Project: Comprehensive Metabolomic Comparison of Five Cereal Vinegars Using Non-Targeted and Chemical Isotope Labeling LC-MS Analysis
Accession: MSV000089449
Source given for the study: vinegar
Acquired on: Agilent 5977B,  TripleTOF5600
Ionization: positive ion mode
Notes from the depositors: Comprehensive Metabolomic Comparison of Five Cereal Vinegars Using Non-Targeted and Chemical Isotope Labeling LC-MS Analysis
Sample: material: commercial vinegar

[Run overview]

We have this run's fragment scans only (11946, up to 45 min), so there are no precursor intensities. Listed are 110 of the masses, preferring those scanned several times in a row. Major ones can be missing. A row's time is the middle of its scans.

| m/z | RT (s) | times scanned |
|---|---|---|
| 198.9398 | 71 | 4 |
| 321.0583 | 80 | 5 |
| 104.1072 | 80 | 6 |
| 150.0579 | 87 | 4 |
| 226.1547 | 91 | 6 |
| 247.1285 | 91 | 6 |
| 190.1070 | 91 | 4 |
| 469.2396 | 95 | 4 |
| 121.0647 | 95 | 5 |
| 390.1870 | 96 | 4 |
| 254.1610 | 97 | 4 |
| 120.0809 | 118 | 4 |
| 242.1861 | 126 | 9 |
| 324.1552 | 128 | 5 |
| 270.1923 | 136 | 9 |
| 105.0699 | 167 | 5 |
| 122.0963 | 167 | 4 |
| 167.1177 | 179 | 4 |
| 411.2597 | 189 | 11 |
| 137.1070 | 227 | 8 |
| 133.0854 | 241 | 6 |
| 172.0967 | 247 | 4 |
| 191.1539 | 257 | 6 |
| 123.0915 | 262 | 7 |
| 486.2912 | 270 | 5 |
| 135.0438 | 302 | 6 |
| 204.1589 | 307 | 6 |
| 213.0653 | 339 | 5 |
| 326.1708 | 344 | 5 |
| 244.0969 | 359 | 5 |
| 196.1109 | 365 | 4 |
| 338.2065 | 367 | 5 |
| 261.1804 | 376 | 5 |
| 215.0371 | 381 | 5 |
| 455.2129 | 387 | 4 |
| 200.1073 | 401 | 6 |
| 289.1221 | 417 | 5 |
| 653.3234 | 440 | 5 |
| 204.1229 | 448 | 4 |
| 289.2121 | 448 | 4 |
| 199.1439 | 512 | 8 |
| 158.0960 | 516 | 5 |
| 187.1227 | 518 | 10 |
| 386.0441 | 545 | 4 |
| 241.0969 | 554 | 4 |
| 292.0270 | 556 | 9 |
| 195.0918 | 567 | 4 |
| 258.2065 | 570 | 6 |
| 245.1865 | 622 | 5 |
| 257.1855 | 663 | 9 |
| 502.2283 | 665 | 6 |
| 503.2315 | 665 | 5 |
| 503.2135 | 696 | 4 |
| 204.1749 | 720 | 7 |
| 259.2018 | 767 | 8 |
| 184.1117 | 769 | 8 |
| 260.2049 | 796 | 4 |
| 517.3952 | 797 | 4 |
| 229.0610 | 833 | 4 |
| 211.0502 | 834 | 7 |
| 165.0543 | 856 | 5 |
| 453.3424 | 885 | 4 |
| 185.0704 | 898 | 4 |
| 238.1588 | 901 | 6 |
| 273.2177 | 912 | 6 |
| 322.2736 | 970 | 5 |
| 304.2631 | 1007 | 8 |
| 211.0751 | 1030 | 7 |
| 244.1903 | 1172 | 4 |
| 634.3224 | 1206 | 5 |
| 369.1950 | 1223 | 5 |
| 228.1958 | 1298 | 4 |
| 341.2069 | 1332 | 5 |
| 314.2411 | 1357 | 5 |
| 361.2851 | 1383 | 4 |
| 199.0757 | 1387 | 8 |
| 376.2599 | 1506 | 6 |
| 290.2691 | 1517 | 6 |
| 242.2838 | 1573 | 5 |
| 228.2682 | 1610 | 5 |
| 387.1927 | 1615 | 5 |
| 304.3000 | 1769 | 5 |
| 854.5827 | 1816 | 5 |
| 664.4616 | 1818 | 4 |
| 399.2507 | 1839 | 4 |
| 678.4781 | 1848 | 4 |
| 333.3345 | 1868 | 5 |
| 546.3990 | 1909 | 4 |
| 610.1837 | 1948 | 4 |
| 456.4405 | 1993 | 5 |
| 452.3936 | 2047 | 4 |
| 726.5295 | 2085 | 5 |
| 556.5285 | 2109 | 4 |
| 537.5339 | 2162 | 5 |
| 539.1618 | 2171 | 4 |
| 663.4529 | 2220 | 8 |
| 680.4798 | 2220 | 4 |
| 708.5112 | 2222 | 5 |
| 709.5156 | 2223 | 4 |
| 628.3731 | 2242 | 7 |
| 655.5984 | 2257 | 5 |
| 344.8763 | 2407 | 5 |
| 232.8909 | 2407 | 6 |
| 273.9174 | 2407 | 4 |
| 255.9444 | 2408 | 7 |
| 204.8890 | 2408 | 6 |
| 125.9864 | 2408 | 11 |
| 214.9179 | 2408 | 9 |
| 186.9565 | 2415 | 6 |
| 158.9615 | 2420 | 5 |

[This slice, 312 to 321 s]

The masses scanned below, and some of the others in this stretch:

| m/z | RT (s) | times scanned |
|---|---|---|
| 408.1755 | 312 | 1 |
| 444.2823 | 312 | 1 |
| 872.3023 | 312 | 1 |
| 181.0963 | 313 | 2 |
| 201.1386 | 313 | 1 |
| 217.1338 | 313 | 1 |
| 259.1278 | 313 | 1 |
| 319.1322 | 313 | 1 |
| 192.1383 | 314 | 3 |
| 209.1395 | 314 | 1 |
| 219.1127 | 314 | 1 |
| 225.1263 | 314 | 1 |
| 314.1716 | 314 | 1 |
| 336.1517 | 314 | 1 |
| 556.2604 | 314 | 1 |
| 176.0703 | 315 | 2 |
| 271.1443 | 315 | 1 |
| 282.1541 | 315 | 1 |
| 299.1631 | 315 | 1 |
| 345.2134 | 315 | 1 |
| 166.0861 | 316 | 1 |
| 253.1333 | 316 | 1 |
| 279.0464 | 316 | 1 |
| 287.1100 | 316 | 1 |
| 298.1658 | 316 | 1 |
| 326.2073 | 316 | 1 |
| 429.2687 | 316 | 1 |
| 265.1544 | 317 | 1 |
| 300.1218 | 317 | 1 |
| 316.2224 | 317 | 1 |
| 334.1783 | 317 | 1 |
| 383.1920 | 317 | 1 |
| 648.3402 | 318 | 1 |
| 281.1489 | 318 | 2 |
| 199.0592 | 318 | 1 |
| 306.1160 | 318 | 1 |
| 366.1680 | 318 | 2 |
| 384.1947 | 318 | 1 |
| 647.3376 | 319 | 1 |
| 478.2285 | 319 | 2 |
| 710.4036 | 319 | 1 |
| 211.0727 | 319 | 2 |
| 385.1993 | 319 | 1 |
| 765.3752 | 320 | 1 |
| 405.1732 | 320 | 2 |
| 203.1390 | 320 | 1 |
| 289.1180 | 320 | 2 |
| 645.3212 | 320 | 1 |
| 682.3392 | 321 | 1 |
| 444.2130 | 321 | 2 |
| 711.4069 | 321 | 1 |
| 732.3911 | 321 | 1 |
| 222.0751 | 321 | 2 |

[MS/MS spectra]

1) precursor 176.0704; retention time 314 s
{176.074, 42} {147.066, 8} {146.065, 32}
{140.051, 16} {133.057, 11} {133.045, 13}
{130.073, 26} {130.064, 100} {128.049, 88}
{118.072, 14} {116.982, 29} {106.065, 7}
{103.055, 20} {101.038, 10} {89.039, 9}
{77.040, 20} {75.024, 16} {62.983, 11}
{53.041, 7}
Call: Ion C10H10NO2+, likely [M+H]+ of C10H9NO2; structure open.

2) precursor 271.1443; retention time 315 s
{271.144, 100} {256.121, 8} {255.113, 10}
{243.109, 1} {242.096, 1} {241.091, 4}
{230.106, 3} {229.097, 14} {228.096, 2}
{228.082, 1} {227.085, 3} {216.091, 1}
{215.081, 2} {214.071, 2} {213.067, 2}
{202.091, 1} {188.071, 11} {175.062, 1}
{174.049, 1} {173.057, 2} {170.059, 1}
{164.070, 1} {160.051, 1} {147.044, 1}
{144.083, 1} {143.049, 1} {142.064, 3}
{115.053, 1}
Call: Composition C16H19N2O2+; not identified further.
Peak assignments:
271.144 precursor
256.121 C15H16N2O2+•
255.113 C15H15N2O2+ (loss of CH4)
230.106 C13H14N2O2+•
229.097 C13H13N2O2+ (loss of C3H6)
215.081 C12H11N2O2+ (loss of C4H8)
213.067 C12H9N2O2+ (loss of C4H10)
188.071 C11H10NO2+ (loss of C5H9N)
164.070 C9H10NO2+
147.044 C9H7O2+
143.049 C10H7O+
115.053 C9H7+

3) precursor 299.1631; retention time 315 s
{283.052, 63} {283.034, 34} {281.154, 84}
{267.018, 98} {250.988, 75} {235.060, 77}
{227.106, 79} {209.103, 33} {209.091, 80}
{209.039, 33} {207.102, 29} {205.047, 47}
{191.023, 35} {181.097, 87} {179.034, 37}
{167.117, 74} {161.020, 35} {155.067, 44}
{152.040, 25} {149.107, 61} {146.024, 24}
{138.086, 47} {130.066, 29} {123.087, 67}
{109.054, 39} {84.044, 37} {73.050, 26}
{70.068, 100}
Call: Precursor loses H2O to 281.154.

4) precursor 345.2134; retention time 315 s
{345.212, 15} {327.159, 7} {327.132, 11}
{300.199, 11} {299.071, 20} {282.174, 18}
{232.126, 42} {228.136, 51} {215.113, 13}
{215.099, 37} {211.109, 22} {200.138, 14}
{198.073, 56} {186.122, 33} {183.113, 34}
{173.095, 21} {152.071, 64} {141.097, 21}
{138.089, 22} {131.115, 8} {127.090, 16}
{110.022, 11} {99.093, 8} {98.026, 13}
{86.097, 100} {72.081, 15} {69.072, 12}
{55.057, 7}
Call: Small ions: 99.093 C5H11N2+, 86.097 C5H12N+, 72.081 C4H10N+. Often a marker: 86.097 (leucine or isoleucine immonium); isomers are possible.

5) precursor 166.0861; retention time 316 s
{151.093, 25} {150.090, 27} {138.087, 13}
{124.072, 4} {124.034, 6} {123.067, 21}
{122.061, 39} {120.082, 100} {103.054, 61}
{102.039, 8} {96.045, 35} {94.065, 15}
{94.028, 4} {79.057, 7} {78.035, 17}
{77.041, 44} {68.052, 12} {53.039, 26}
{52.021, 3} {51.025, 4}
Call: Ion C9H12NO2+, likely [M+H]+ of C9H11NO2; structure open.
Possible structures for C9H11NO2 [M+H]+ (probability):
Phenylalanine, NC(Cc1ccccc1)C(=O)O: 0.44
none of these: 0.56
Peak assignments:
122.061 C7H8NO+ (loss of C2H4O)
120.082 C8H10N+ (loss of CH2O2)
103.054 C8H7+ (loss of CH5NO2)
96.045 C5H6NO+ (loss of C4H6O)
94.065 C6H8N+ (loss of C3H4O2)
78.035 C5H4N+ (loss of C4H8O2)
53.039 C4H5+

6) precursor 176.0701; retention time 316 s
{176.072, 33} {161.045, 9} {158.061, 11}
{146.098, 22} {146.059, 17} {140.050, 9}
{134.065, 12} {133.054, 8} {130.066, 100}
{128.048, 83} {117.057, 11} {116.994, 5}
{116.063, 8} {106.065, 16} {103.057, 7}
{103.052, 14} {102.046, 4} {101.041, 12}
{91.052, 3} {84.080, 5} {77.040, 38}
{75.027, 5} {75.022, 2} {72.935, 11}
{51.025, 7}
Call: Ion C10H10NO2+, likely [M+H]+ of C10H9NO2; structure open. Much of the strong signal is not assigned to this ion.

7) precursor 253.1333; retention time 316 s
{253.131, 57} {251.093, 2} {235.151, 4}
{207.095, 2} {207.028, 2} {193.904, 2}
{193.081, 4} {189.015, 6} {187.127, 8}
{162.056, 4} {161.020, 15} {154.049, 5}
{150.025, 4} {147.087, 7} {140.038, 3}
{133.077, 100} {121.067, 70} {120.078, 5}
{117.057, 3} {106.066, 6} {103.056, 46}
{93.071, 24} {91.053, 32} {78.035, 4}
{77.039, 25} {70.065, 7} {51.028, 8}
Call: Small ions: 106.066 C7H8N+, 77.039 C6H5+, 70.065 C4H8N+.

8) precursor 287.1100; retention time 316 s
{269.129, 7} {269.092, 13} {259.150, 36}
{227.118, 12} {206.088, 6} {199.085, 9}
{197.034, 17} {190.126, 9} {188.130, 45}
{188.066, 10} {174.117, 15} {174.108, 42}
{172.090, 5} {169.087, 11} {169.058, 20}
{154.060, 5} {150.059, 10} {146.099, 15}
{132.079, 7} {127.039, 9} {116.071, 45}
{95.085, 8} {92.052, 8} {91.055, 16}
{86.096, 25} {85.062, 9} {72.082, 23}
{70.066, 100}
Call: Small ions: 116.071 C5H10NO2+, 91.055 C7H7+, 86.096 C5H12N+, 70.066 C4H8N+. Often a marker: 91.055 (benzyl or tropylium), 86.096 (leucine or isoleucine immonium), 70.066 (proline immonium); isomers are possible.

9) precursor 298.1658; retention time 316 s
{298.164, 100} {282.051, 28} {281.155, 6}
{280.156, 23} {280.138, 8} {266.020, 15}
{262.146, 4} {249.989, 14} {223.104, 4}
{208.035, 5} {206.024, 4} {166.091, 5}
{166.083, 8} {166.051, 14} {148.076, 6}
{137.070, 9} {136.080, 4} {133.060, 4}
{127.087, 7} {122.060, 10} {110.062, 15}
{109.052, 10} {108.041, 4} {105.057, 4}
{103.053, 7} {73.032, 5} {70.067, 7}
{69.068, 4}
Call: Precursor loses H2O to 280.156, 2 H2O to 262.146.

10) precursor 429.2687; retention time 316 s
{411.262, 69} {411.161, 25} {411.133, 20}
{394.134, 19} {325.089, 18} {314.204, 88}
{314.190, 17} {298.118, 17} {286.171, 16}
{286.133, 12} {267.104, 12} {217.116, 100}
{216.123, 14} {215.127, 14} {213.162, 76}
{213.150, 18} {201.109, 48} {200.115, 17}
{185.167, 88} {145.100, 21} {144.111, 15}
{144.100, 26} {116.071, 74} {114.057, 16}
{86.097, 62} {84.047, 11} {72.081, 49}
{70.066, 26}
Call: Small ions: 116.071 C5H10NO2+, 86.097 C5H12N+, 72.081 C4H10N+, 70.066 C4H8N+. Often a marker: 86.097 (leucine or isoleucine immonium), 70.066 (proline immonium); isomers are possible.

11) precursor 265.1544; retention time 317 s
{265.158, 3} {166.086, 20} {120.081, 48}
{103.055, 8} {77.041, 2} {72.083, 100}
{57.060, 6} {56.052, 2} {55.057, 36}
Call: Best ion formula, uncertain: C14H21N2O3+. This spectrum alone may not be enough to confirm it. Much of the strong signal is not assigned to this ion.

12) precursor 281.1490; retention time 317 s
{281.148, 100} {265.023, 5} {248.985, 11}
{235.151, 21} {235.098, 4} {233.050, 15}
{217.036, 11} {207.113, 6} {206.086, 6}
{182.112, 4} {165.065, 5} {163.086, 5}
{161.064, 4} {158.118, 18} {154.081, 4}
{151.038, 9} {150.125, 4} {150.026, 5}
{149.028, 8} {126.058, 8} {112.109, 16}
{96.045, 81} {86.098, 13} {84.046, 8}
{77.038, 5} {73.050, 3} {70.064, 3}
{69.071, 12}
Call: Small ions: 96.045 C5H6NO+, 86.098 C5H12N+, 77.038 C6H5+, 69.071 C5H9+. Often a marker: 86.098 (leucine or isoleucine immonium); isomers are possible. Formula candidates: C14H21N2O4+, score 0.13.

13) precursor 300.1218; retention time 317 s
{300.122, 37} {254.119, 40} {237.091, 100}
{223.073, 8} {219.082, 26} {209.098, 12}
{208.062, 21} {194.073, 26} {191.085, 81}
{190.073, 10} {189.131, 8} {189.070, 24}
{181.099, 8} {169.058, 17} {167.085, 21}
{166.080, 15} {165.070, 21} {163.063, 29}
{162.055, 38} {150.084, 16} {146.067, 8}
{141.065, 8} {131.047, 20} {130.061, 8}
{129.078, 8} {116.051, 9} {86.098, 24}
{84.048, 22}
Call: Ion C17H18NO4+, likely [M+H]+ of C17H17NO4; structure open.
Possible structures for C17H17NO4 [M+H]+ (probability):
O=C(O)C1Cc2cc(O)c(O)cc2C(Cc2ccccc2)N1: 0.11
none of these: 0.89
Peak assignments:
300.122 precursor
254.119 C16H16NO2+ (loss of CH2O2)
237.091 C16H13O2+ (loss of CH5NO2)
219.082 C16H11O+
209.098 C15H13O+ (loss of C2H5NO3)
208.062 C10H10NO4+ (loss of C7H8)
194.073 C14H10O+•
191.085 C15H11+
189.070 C15H9+
165.070 C13H9+
163.063 C9H9NO2+•
162.055 C9H8NO2+

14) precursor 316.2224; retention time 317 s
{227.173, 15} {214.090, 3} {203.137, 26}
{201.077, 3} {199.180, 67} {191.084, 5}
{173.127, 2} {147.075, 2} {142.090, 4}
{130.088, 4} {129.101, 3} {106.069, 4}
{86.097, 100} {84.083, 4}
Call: Best ion formula, uncertain: C15H30N3O4+. This spectrum alone may not be enough to confirm it.
Peak assignments:
199.180 C11H23N2O+
86.097 C5H12N+

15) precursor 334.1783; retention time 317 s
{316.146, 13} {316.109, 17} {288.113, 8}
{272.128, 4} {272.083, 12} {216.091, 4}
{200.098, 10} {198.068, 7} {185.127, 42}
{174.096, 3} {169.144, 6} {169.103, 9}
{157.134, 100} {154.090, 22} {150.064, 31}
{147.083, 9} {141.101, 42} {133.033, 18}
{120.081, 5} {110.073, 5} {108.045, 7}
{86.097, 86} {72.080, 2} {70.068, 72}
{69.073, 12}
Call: Small ions: 120.081 C8H10N+, 86.097 C5H12N+. Often a marker: 86.097 (leucine or isoleucine immonium); isomers are possible.

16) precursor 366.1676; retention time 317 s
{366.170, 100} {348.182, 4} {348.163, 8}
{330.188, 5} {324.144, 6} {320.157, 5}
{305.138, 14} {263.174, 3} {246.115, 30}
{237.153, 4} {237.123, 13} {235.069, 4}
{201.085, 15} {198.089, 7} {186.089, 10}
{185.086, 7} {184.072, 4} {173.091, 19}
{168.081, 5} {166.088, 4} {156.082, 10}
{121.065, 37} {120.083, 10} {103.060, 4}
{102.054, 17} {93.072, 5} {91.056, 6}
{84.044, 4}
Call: Small ions: 156.082 C11H10N+, 102.054 C4H8NO2+, 84.044 C4H6NO+.

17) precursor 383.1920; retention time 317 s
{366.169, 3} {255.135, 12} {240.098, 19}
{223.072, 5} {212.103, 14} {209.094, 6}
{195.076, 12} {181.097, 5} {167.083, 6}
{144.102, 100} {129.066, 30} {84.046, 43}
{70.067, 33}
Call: Ion C17H27N4O6+, likely [M+H]+ of C17H26N4O6; structure open. Likely class: Carboxylic acids and derivatives.
Possible structures for C17H26N4O6 [M+H]+ (probability):
CCOC(=O)C1CCCN1C(=O)C(CCC(N)=O)NC(=O)C1CCC(=O)N1 (in silico): 0.21
none of these: 0.79
Peak assignments:
255.135 C12H19N2O4+
240.098 C10H14N3O4+
223.072 C10H11N2O4+
212.103 C9H14N3O3+
209.094 C10H13N2O3+
195.076 C9H11N2O3+
181.097 C9H13N2O2+
167.083 C8H11N2O2+
144.102 C7H14NO2+
129.066 C5H9N2O2+
84.046 C4H6NO+

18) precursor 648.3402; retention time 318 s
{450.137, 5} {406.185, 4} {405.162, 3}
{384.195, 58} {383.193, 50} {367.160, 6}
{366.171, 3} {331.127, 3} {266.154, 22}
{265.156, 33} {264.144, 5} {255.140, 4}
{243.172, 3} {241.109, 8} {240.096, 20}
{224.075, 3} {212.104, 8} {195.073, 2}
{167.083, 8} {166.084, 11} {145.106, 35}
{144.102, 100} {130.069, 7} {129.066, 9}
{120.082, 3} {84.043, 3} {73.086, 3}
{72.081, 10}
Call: Small ions: 129.066 C5H9N2O2+, 72.081 C4H10N+.

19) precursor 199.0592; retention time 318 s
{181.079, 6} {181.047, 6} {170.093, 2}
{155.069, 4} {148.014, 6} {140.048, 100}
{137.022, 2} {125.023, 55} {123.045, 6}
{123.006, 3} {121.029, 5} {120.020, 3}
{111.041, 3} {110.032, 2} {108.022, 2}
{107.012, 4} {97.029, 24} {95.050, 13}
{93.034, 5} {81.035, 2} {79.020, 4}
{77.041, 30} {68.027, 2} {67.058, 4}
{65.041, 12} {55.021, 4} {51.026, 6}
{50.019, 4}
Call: Level 3: C9H10O5 | [M+H]+ | Syringic acid or isomer | COc1cc(C(=O)O)cc(OC)c1O. Compound class: Benzenoids / Benzene and substituted derivatives.
Peak assignments:
140.048 C7H8O3+•
125.023 C6H5O3+ (loss of C3H6O2)
123.045 C7H7O2+ (loss of C2H4O3)
121.029 C7H5O2+ (loss of C2H6O3)
97.029 C5H5O2+
95.050 C6H7O+
93.034 C6H5O+

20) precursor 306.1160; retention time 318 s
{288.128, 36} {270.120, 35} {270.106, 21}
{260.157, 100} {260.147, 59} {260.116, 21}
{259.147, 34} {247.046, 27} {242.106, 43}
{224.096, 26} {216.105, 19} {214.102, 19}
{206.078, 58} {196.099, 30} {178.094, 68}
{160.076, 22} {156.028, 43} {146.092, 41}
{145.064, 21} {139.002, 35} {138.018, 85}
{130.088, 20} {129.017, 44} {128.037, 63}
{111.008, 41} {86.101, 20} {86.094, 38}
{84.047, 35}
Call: Best ion formula, uncertain: C12H20NO8+. This spectrum alone may not be enough to confirm it. Much of the strong signal is not assigned to this ion.

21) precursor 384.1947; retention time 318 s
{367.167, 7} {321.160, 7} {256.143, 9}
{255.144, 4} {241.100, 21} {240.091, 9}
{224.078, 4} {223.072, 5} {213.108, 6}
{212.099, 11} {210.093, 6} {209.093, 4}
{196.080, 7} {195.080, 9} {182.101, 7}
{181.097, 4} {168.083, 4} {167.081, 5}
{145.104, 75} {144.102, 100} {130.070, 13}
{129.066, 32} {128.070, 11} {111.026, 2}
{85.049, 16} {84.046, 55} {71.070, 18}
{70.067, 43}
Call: Composition C17H27N4O6+; not identified further. What was isolated is the M+1 isotope of that ion.

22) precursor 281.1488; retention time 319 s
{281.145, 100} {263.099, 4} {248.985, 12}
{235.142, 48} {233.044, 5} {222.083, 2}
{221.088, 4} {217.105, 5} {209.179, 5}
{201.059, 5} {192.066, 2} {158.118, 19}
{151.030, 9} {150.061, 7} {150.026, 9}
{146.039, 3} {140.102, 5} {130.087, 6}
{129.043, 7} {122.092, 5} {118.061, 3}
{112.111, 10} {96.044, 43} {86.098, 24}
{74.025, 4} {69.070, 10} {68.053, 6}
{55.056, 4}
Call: Small ions: 86.098 C5H12N+, 69.070 C5H9+. Often a marker: 86.098 (leucine or isoleucine immonium); isomers are possible.

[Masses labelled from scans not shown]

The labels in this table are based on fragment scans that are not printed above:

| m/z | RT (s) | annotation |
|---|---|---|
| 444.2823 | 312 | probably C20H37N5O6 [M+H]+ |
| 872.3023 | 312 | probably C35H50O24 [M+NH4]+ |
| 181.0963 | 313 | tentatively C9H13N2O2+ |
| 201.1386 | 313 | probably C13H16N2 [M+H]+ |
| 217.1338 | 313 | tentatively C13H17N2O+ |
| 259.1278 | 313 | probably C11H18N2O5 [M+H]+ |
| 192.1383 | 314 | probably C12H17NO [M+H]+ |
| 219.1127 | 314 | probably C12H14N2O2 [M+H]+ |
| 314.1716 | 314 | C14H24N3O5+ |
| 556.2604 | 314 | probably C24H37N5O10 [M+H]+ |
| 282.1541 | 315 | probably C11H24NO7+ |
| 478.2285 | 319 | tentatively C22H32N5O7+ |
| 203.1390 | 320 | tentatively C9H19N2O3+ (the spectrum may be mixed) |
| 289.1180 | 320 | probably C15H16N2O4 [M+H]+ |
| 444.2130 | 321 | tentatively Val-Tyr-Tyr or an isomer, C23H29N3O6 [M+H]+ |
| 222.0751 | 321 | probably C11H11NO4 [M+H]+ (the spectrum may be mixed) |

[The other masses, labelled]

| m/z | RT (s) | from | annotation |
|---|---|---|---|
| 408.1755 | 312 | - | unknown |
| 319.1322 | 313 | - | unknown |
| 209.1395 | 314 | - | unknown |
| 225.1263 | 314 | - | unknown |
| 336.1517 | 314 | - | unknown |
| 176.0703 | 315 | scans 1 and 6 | probably C10H9NO2 [M+H]+ |
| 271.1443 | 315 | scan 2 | C16H19N2O2+ |
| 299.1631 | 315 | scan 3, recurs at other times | unknown (perhaps background, or a peak's tail) |
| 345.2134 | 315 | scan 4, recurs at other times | unknown (perhaps background, or a peak's tail) |
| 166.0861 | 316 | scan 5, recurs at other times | probably C9H11NO2 [M+H]+ (perhaps background, or a peak's tail) |
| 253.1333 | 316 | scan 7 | unknown |
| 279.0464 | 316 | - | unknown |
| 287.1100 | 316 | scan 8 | unknown |
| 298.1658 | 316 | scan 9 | unknown |
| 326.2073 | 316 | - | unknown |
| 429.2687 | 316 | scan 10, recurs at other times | unknown (perhaps background, or a peak's tail) |
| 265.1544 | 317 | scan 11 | tentatively C14H21N2O3+ (the spectrum may be mixed) |
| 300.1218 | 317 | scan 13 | probably C17H17NO4 [M+H]+ |
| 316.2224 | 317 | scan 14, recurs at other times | tentatively C15H30N3O4+ (perhaps background, or a peak's tail) |
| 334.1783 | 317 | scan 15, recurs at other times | unknown (perhaps background, or a peak's tail) |
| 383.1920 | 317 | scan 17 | probably C17H26N4O6 [M+H]+ |
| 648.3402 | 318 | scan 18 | unknown |
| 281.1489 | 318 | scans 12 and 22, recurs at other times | unknown (perhaps background, or a peak's tail) |
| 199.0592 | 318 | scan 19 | tentatively Syringic acid or an isomer, C9H10O5 [M+H]+ |
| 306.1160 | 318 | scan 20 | tentatively C12H20NO8+ (the spectrum may be mixed) |
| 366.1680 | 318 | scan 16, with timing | probably [M+H-NH3]+ of the molecule that gives 383.1920 (C17H26N4O6) |
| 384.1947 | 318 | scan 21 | perhaps an isotope peak of C17H27N4O6+ |
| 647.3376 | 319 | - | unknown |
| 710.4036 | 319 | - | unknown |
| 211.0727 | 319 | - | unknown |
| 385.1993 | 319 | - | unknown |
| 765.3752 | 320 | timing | probably [2M+H]+ of the molecule that gives 383.1920 (C17H26N4O6) |
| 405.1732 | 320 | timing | probably [M+Na]+ of the molecule that gives 383.1920 (C17H26N4O6) |
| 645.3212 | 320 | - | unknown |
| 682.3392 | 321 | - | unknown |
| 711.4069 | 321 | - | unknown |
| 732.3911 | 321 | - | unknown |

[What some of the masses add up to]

- At 317 s, 4 masses probably come from one molecule, C17H26N4O6: 383.1920 [M+H]+, 405.1732 [M+Na]+, 765.3752 [2M+H]+ and 366.1680 [M+H-NH3]+.